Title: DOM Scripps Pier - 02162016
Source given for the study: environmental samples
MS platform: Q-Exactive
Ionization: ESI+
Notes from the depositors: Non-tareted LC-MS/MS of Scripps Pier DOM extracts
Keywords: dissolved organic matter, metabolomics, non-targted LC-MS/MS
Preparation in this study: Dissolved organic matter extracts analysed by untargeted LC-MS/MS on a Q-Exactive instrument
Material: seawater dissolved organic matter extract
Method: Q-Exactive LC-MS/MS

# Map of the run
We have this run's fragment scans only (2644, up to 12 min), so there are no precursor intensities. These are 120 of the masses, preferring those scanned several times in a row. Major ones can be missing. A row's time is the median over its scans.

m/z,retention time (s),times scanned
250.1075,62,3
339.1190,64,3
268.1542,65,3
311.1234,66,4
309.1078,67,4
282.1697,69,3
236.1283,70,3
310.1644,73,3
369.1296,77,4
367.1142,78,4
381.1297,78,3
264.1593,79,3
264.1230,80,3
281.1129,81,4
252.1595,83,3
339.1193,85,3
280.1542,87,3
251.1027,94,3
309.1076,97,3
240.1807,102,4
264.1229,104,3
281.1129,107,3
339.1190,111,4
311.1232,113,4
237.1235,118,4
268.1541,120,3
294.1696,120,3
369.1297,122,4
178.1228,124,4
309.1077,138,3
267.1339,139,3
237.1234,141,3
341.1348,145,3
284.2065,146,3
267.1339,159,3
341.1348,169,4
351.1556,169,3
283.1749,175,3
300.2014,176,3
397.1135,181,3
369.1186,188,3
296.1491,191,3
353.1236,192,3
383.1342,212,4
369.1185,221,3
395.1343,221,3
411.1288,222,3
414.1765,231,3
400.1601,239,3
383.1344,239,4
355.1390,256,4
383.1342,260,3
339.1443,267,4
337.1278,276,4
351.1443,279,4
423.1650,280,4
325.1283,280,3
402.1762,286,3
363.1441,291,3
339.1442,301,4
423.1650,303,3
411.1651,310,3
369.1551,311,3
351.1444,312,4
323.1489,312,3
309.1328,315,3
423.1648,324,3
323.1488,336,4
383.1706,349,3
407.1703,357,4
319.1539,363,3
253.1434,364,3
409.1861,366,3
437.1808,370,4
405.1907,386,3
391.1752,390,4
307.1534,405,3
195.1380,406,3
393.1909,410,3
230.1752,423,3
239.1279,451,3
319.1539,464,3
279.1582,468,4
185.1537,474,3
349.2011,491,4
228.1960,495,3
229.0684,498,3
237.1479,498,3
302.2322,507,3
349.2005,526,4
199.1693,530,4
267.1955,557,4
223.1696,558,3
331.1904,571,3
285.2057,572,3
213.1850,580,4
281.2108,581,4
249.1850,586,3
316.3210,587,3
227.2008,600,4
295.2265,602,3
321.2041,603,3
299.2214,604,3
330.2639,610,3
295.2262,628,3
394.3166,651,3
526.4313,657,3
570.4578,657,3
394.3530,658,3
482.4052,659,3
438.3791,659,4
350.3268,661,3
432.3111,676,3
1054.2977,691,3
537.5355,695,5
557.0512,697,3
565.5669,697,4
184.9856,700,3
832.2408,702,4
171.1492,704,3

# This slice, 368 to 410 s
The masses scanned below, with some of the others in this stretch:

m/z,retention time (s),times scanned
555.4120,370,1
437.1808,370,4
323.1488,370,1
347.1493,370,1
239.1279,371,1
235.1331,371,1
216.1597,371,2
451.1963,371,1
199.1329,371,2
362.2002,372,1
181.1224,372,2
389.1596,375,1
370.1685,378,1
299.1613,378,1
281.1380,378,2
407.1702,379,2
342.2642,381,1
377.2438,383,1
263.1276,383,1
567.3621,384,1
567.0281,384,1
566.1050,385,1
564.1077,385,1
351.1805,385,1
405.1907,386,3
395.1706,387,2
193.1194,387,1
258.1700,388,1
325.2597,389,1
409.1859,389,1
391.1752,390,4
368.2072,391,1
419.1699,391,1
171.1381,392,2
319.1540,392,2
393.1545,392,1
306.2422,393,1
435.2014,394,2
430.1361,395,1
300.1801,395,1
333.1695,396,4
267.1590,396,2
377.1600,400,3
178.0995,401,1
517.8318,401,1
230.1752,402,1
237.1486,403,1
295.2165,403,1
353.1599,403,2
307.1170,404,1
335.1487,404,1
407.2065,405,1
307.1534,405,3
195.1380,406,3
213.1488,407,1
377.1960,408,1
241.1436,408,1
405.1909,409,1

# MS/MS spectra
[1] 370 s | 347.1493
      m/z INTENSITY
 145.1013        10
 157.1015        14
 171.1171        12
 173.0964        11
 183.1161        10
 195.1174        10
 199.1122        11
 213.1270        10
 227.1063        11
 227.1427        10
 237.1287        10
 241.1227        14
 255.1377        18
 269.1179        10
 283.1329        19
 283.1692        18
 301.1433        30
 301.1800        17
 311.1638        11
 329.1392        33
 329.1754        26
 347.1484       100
C19H23O6+; most likely C19H22O6 as [M+H]+. No structure assigned. (p = 0.77).
Possible structures for C19H22O6 [M+H]+ (probability): Gibberellic acid, C=C1CC23CC1(O)CCC2C12C=CC(O)C(C)(C(=O)O1)C2C3C(=O)O, p=17% | Ponalactone A, CC(C)C1OC(=O)C=C2C1=CC1OC(=O)C3(C)C(O)C4OC4C2(C)C13, p=6% | something else, p=77%
Peak formulas, by exact mass: 145.1013 C11H13+ | 157.1015 C12H13+ | 171.1171 C13H15+ | 173.0964 C12H13O+ | 183.1161 C14H15+ | 195.1174 C15H15+ | 199.1122 C14H15O+ | 213.1270 C15H17O+ | 227.1063 C15H15O2+ | 227.1427 C16H19O+ | 241.1227 C16H17O2+ | 255.1377 C17H19O2+ loss of C2H4O4 | 269.1179 C17H17O3+ loss of C2H6O3 | 283.1329 C18H19O3+ loss of CH2O2 + H2O | 301.1433 C18H21O4+ loss of CH2O2 | 329.1392 C19H21O5+ loss of H2O | 347.1484 C19H23O6+ (precursor)

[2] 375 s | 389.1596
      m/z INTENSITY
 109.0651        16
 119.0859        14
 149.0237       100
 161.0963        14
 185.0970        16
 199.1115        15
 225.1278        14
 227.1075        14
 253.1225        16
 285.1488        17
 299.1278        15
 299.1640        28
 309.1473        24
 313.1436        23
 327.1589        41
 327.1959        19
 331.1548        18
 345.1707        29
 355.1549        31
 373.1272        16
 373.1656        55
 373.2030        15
Best ion formula, uncertain: C21H25O7+. (p = 0.53).
Peak formulas, by exact mass: 109.0651 C7H9O+ | 119.0859 C9H11+ | 149.0237 C8H5O3+ | 161.0963 C11H13O+ | 185.0970 C13H13O+ | 199.1115 C14H15O+ | 225.1278 C16H17O+ | 227.1075 C15H15O2+ | 253.1225 C17H17O2+ | 285.1488 C18H21O3+ | 299.1278 C18H19O4+ loss of C3H6O3 | 299.1640 C19H23O3+ loss of C2H2O4 | 313.1436 C19H21O4+ loss of C2H4O3 | 327.1589 C20H23O4+ loss of CH2O3 | 331.1548 C19H23O5+ loss of C2H2O2 | 345.1707 C20H25O5+ loss of CO2

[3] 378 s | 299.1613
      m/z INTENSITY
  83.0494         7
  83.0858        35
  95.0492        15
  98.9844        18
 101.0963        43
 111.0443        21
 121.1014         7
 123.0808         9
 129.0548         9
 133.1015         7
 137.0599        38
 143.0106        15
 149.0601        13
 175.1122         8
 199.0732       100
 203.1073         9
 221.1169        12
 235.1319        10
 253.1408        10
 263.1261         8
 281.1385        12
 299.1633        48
[M+H]+ of C12H27O6P; probably Bis(2-butoxyethyl) hydrogen phosphate, CCCCOCCOP(=O)(O)OCCOCCCC or a near isomer. (p = 0.79).
Possible structures for C12H27O6P [M+H]+ (probability): Bis(2-butoxyethyl) hydrogen phosphate, CCCCOCCOP(=O)(O)OCCOCCCC, p=43% | something else, p=57%
Peak formulas, by exact mass: 83.0494 C5H7O+ | 83.0858 C6H11+ | 95.0492 C6H7O+ | 98.9844 H4O4P+ | 101.0963 C6H13O+ | 111.0443 C6H7O2+ | 121.1014 C9H13+ | 123.0808 C8H11O+ | 129.0548 C6H9O3+ | 133.1015 C10H13+ | 137.0599 C8H9O2+ | 143.0106 C2H8O5P+ | 149.0601 C9H9O2+ | 199.0732 C6H16O5P+ | 299.1633 C12H28O6P+ (precursor)

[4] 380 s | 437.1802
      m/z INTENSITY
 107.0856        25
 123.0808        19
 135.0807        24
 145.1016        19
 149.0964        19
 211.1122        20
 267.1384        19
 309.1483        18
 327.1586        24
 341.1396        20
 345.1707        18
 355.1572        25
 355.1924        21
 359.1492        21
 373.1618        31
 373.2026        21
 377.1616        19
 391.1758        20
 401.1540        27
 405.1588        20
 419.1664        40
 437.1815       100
Best ion formula, uncertain: C22H29O9+. (p = 0.67).
Peak formulas, by exact mass: 107.0856 C8H11+ | 123.0808 C8H11O+ | 135.0807 C9H11O+ | 145.1016 C11H13+ | 149.0964 C10H13O+ | 211.1122 C15H15O+ | 267.1384 C18H19O2+ | 309.1483 C20H21O3+ | 327.1586 C20H23O4+ | 341.1396 C20H21O5+ | 345.1707 C20H25O5+ loss of C2H4O4 | 359.1492 C20H23O6+ loss of C2H6O3 | 391.1758 C21H27O7+ loss of CH2O2 | 437.1815 C22H29O9+ (precursor)

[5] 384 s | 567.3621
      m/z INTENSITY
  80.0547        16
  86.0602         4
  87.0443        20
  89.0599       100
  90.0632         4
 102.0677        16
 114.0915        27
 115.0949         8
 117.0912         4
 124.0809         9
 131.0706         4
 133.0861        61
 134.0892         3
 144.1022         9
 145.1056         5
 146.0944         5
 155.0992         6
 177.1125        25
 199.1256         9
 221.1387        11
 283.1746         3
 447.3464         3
Fragments with one fitting formula: 144.1022 C7H14NO2+, 133.0861 C6H13O3+, 114.0915 C6H12NO+, 89.0599 C4H9O2+, 87.0443 C4H7O2+. Candidate ion formulas, none certain: C28H52N2NaO8+ 0.21.

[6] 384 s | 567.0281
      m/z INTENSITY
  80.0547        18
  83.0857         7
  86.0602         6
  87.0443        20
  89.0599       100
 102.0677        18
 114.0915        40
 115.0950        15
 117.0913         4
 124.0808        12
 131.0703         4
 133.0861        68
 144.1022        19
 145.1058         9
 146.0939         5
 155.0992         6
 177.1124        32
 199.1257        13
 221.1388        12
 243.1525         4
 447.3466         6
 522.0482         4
Fragments with one fitting formula: 144.1022 C7H14NO2+, 133.0861 C6H13O3+, 114.0915 C6H12NO+, 89.0599 C4H9O2+, 87.0443 C4H7O2+, 86.0602 C4H8NO+, 83.0857 C6H11+.

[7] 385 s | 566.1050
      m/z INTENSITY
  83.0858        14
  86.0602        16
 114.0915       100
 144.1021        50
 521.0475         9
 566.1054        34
Fragments with one fitting formula: 144.1021 C7H14NO2+, 114.0915 C6H12NO+, 86.0602 C4H8NO+, 83.0858 C6H11+.

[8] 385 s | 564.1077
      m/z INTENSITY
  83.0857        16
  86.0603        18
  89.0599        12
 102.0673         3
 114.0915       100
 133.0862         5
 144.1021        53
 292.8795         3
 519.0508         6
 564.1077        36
Fragments with one fitting formula: 144.1021 C7H14NO2+, 133.0862 C6H13O3+, 114.0915 C6H12NO+, 89.0599 C4H9O2+, 86.0603 C4H8NO+, 83.0857 C6H11+. Candidate ion formulas, none certain: C16H27N3O17P+ 0.15.

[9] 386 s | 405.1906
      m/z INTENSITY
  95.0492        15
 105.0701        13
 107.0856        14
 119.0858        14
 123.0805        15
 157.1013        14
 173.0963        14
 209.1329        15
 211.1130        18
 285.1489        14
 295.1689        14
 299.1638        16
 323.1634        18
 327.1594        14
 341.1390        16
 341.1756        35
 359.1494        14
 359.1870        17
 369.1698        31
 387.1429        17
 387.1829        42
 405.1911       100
C22H29O7+; most likely C22H28O7 as [M+H]+. No structure assigned. (p = 0.82).
Peak formulas, by exact mass: 95.0492 C6H7O+ | 105.0701 C8H9+ | 107.0856 C8H11+ | 119.0858 C9H11+ | 123.0805 C8H11O+ | 157.1013 C12H13+ | 173.0963 C12H13O+ | 209.1329 C16H17+ | 285.1489 C18H21O3+ | 295.1689 C20H23O2+ | 299.1638 C19H23O3+ | 323.1634 C21H23O3+ | 327.1594 C20H23O4+ loss of C2H6O3 | 341.1390 C20H21O5+ | 341.1756 C21H25O4+ loss of CH2O2 + H2O | 359.1494 C20H23O6+ loss of C2H6O | 359.1870 C21H27O5+ loss of CH2O2 | 369.1698 C22H25O5+ loss of 2 H2O | 405.1911 C22H29O7+ (precursor)

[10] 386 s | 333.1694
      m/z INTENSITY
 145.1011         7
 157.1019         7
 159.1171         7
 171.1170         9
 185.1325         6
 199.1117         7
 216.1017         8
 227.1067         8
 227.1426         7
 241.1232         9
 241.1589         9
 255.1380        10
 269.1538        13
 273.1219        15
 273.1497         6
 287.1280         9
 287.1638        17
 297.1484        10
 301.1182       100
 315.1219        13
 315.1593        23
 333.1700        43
The ion is C19H25O5+.

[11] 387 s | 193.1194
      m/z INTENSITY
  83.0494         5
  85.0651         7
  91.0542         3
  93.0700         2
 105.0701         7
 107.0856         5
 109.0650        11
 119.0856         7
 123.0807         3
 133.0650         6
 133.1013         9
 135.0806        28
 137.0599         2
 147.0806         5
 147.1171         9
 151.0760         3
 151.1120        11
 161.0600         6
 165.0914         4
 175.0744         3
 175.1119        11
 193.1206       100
The ion is C10H18NaO2+. This ion alone may not settle the call.

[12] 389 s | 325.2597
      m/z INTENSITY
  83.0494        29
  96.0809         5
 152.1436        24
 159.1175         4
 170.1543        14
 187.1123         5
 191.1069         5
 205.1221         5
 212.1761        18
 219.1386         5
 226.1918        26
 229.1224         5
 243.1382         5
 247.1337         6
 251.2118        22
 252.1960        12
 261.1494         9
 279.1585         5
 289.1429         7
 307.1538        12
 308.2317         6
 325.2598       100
Best ion formula, uncertain: C17H33N4O2+. (p = 0.67).
Peak formulas, by exact mass: 83.0494 C5H7O+ | 96.0809 C6H10N+ | 152.1436 C10H18N+ | 159.1175 C12H15+ | 170.1543 C10H20NO+ | 212.1761 C11H22N3O+ | 226.1918 C12H24N3O+ loss of C5H9NO | 251.2118 C15H27N2O+ loss of C2H6N2O | 252.1960 C15H26NO2+ loss of C2H7N3 | 325.2598 C17H33N4O2+ (precursor)

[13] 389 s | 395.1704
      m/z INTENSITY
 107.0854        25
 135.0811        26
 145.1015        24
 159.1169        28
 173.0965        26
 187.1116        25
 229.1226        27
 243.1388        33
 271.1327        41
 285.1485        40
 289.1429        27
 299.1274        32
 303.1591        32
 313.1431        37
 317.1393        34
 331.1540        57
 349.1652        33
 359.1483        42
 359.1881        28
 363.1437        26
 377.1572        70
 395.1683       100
C20H27O8+; most likely C20H26O8 as [M+H]+. No structure assigned. (p = 0.95).
Peak formulas, by exact mass: 107.0854 C8H11+ | 135.0811 C9H11O+ | 145.1015 C11H13+ | 159.1169 C12H15+ | 173.0965 C12H13O+ | 187.1116 C13H15O+ | 229.1226 C15H17O2+ | 243.1388 C16H19O2+ | 271.1327 C17H19O3+ | 285.1485 C18H21O3+ | 289.1429 C17H21O4+ | 299.1274 C18H19O4+ | 303.1591 C18H23O4+ loss of C2H4O4 | 313.1431 C19H21O4+ | 317.1393 C18H21O5+ loss of C2H6O3 | 331.1540 C19H23O5+ loss of CH2O2 + H2O | 349.1652 C19H25O6+ loss of CH2O2 | 359.1483 C20H23O6+ loss of 2 H2O | 363.1437 C19H23O7+ loss of CH4O | 395.1683 C20H27O8+ (precursor)

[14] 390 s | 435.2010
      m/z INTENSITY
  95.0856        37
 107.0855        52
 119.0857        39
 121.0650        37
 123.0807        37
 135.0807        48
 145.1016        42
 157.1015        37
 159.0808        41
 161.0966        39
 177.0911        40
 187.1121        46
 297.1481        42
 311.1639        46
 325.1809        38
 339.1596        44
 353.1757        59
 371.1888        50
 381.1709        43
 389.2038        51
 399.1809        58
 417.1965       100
Best ion formula, uncertain: C23H31O8+. (p = 0.62).
Peak formulas, by exact mass: 95.0856 C7H11+ | 107.0855 C8H11+ | 119.0857 C9H11+ | 121.0650 C8H9O+ | 123.0807 C8H11O+ | 135.0807 C9H11O+ | 145.1016 C11H13+ | 157.1015 C12H13+ | 159.0808 C11H11O+ | 161.0966 C11H13O+ | 177.0911 C11H13O2+ | 187.1121 C13H15O+ | 297.1481 C19H21O3+ | 311.1639 C20H23O3+ | 325.1809 C21H25O3+ | 339.1596 C21H23O4+ | 353.1757 C22H25O4+ | 381.1709 C23H25O5+ loss of 3 H2O | 399.1809 C23H27O6+ loss of 2 H2O

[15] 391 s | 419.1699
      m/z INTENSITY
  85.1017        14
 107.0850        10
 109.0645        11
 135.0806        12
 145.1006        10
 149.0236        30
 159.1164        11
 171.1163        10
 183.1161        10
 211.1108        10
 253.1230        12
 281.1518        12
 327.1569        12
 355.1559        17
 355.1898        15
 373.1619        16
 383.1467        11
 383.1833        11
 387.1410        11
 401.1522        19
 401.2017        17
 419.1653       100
Fragments with one fitting formula: 135.0806 C9H11O+, 109.0645 C7H9O+, 85.1017 C6H13+.

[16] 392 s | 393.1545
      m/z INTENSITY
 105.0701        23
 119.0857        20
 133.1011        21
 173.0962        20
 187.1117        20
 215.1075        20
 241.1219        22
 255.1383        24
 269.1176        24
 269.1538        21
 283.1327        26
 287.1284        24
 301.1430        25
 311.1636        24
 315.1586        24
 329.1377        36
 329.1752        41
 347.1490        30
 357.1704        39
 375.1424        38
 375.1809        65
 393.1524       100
Precursor loses CH2O2 to 347.1490, CH2O2 + H2O to 329.1377. Fragments with one fitting formula: 133.1011 C10H13+, 119.0857 C9H11+, 105.0701 C8H9+.

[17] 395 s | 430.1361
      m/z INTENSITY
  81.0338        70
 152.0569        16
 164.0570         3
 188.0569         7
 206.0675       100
Fragments with one fitting formula: 81.0338 C5H5O+.

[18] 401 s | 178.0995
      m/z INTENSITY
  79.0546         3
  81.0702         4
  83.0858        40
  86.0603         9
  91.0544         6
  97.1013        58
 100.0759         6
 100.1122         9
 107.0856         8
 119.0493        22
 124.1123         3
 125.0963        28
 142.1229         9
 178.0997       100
Tentatively 8-chlorooctanamide, NC(=O)CCCCCCCCl (C8H16ClNO, [M+H]+). (p = 0.64). Likely class: Fatty Acyls.
Possible structures for C8H16ClNO [M+H]+ (probability): 8-chlorooctanamide, NC(=O)CCCCCCCCl, p=64% | something else, p=36%
Peak formulas, by exact mass: 79.0546 C6H7+ | 81.0702 C6H9+ | 83.0858 C6H11+ loss of C2H6ClNO | 86.0603 C4H8NO+ loss of C4H9Cl | 97.1013 C7H13+ loss of CH4ClNO | 100.0759 C5H10NO+ loss of C3H7Cl | 100.1122 C6H14N+ loss of C2H3ClO | 124.1123 C8H14N+ | 142.1229 C8H16NO+ loss of HCl | 178.0997 C8H17ClNO+ (precursor)

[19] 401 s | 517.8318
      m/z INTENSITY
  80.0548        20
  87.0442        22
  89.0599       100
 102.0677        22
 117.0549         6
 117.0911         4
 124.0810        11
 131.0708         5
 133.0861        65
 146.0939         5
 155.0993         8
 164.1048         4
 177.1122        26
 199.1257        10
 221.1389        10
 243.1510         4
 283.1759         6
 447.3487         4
Fragments with one fitting formula: 133.0861 C6H13O3+, 131.0708 C6H11O3+, 117.0549 C5H9O3+, 89.0599 C4H9O2+, 87.0442 C4H7O2+.

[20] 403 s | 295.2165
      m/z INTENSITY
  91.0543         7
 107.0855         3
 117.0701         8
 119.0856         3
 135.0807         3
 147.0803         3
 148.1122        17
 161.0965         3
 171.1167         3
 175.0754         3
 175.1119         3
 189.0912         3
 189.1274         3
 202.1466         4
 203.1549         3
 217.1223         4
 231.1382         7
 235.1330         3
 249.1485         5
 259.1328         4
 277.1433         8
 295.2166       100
The ion is C20H27N2+.

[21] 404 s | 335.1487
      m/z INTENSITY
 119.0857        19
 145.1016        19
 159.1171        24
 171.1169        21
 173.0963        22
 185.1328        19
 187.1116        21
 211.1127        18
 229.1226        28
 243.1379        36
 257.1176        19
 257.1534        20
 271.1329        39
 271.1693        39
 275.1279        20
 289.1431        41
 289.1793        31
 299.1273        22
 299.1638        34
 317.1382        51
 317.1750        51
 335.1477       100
C18H23O6+; most likely C18H22O6 as [M+H]+. No structure assigned. (p = 0.74).
Peak formulas, by exact mass: 119.0857 C9H11+ | 145.1016 C11H13+ | 159.1171 C12H15+ | 171.1169 C13H15+ | 173.0963 C12H13O+ | 185.1328 C14H17+ | 187.1116 C13H15O+ | 211.1127 C15H15O+ | 229.1226 C15H17O2+ | 243.1379 C16H19O2+ loss of C2H4O4 | 257.1176 C16H17O3+ loss of C2H6O3 | 257.1534 C17H21O2+ loss of CH2O4 | 271.1329 C17H19O3+ loss of CH2O2 + H2O | 275.1279 C16H19O4+ loss of C2H4O2 | 289.1431 C17H21O4+ loss of CH2O2 | 299.1273 C18H19O4+ loss of 2 H2O | 317.1382 C18H21O5+ loss of H2O | 335.1477 C18H23O6+ (precursor)

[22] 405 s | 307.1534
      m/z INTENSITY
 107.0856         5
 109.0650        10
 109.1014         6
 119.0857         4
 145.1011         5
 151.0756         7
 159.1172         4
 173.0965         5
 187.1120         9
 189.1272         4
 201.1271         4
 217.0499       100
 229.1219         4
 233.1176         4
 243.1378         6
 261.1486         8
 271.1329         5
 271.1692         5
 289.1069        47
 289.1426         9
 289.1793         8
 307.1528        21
C17H23O5+; most likely C17H22O5 as [M+H]+. No structure assigned. Some main peaks are unassigned, so the spectrum may be mixed.

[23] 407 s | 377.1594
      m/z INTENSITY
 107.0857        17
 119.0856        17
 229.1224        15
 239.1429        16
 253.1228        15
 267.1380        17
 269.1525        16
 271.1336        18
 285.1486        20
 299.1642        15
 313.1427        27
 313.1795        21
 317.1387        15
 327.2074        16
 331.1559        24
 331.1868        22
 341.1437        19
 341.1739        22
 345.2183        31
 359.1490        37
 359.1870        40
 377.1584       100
C20H25O7+; most likely C20H24O7 as [M+H]+. No structure assigned. (p = 0.76).
Peak formulas, by exact mass: 107.0857 C8H11+ | 119.0856 C9H11+ | 229.1224 C15H17O2+ | 239.1429 C17H19O+ | 253.1228 C17H17O2+ | 267.1380 C18H19O2+ | 271.1336 C17H19O3+ | 285.1486 C18H21O3+ loss of C2H4O4 | 299.1642 C19H23O3+ loss of CH2O4 | 313.1427 C19H21O4+ loss of CH2O2 + H2O | 317.1387 C18H21O5+ loss of C2H4O2 | 359.1490 C20H23O6+ loss of H2O | 377.1584 C20H25O7+ (precursor)

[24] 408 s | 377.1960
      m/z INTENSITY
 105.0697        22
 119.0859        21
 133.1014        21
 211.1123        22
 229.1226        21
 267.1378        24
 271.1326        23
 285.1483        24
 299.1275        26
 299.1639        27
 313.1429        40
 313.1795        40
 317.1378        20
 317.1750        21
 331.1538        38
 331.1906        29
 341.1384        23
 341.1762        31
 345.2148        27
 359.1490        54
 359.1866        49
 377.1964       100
C21H29O6+; most likely C21H28O6 as [M+H]+. No structure assigned. (p = 0.86).
Peak formulas, by exact mass: 105.0697 C8H9+ | 119.0859 C9H11+ | 133.1014 C10H13+ | 211.1123 C15H15O+ | 229.1226 C15H17O2+ | 267.1378 C18H19O2+ | 271.1326 C17H19O3+ | 285.1483 C18H21O3+ loss of C3H8O3 | 299.1275 C18H19O4+ | 299.1639 C19H23O3+ loss of C2H6O3 | 313.1429 C19H21O4+ | 313.1795 C20H25O3+ loss of CH2O2 + H2O | 317.1378 C18H21O5+ loss of C3H8O | 317.1750 C19H25O4+ loss of C2H4O2 | 331.1538 C19H23O5+ loss of C2H6O | 331.1906 C20H27O4+ loss of CH2O2 | 341.1762 C21H25O4+ loss of 2 H2O | 359.1866 C21H27O5+ loss of H2O | 377.1964 C21H29O6+ (precursor)

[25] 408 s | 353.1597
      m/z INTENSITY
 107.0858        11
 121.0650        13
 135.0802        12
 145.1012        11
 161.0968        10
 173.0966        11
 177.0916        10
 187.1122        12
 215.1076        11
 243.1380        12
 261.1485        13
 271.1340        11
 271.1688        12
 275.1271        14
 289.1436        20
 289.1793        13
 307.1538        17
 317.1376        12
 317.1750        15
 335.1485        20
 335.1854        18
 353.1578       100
C18H25O7+; most likely C18H24O7 as [M+H]+. No structure assigned. (p = 0.85).
Peak formulas, by exact mass: 107.0858 C8H11+ | 121.0650 C8H9O+ | 135.0802 C9H11O+ | 145.1012 C11H13+ | 161.0968 C11H13O+ | 173.0966 C12H13O+ | 177.0916 C11H13O2+ | 187.1122 C13H15O+ | 215.1076 C14H15O2+ | 243.1380 C16H19O2+ | 261.1485 C16H21O3+ loss of C2H4O4 | 271.1340 C17H19O3+ | 275.1271 C16H19O4+ loss of C2H6O3 | 289.1436 C17H21O4+ loss of CH2O2 + H2O | 307.1538 C17H23O5+ loss of CH2O2 | 317.1376 C18H21O5+ loss of 2 H2O | 335.1485 C18H23O6+ loss of H2O | 353.1578 C18H25O7+ (precursor)

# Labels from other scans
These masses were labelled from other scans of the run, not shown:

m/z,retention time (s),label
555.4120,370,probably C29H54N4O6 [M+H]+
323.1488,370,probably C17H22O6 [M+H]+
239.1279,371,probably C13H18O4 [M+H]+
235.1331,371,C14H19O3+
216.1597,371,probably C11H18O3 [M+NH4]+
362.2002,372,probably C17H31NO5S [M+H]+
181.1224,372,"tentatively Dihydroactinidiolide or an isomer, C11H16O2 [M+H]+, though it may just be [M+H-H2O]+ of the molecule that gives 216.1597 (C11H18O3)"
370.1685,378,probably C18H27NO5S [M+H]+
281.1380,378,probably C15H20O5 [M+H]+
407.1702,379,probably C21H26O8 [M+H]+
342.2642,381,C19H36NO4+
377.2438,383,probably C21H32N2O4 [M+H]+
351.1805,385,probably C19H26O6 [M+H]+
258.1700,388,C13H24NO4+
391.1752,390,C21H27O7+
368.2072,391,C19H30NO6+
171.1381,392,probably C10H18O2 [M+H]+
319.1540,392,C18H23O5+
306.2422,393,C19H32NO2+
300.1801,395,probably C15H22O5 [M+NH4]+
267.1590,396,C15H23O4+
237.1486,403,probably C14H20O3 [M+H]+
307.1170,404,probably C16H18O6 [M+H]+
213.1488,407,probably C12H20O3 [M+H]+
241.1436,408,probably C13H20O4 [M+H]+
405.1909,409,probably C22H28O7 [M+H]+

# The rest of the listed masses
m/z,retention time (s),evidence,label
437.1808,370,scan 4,tentatively C22H29O9+
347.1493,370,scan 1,probably C19H22O6 [M+H]+
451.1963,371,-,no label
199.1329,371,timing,probably [M+H]+ of the molecule that gives 216.1597 (C11H18O3)
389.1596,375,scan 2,tentatively C21H25O7+
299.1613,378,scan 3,"likely Bis(2-butoxyethyl) hydrogen phosphate or an isomer, C12H27O6P [M+H]+, usually a lab contaminant"
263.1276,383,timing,probably [M+H-H2O]+ of the molecule that gives 281.1380 (C15H20O5)
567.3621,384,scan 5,no label
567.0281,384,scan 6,no label
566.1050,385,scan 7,no label
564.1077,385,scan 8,no label
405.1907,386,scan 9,probably C22H28O7 [M+H]+
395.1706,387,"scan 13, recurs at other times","probably C20H26O8 [M+H]+ (perhaps background, or a peak's tail)"
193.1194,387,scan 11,probably C10H18NaO2+
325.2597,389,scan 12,tentatively C17H33N4O2+
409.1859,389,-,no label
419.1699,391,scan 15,no label
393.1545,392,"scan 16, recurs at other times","no label (perhaps background, or a peak's tail)"
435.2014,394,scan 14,tentatively C23H31O8+
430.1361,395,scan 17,no label
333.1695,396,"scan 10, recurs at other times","probably C19H25O5+ (perhaps background, or a peak's tail)"
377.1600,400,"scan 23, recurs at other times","probably C20H24O7 [M+H]+ (perhaps background, or a peak's tail)"
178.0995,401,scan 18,"tentatively 8-chlorooctanamide, C8H16ClNO [M+H]+"
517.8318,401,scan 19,no label
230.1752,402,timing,probably [M+NH4]+ of the molecule that gives 213.1488 (C12H20O3)
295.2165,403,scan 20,probably C20H27N2+
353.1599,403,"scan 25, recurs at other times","probably C18H24O7 [M+H]+ (perhaps background, or a peak's tail)"
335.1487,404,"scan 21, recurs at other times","probably C18H22O6 [M+H]+ (perhaps background, or a peak's tail)"
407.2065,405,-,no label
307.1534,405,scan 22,probably C17H22O5 [M+H]+ (the spectrum may be mixed)
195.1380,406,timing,probably [M+H-H2O]+ of the molecule that gives 213.1488 (C12H20O3)
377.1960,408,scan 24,probably C21H28O6 [M+H]+

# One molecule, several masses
- At 371 s, 2 masses probably come from one molecule, C11H18O3: 216.1597 [M+NH4]+ and 199.1329 [M+H]+.
- At 378 s, 2 masses probably come from one molecule, C15H20O5: 281.1380 [M+H]+ and 263.1276 [M+H-H2O]+.
- At 407 s, 3 masses probably come from one molecule, C12H20O3: 213.1488 [M+H]+, 230.1752 [M+NH4]+ and 195.1380 [M+H-H2O]+.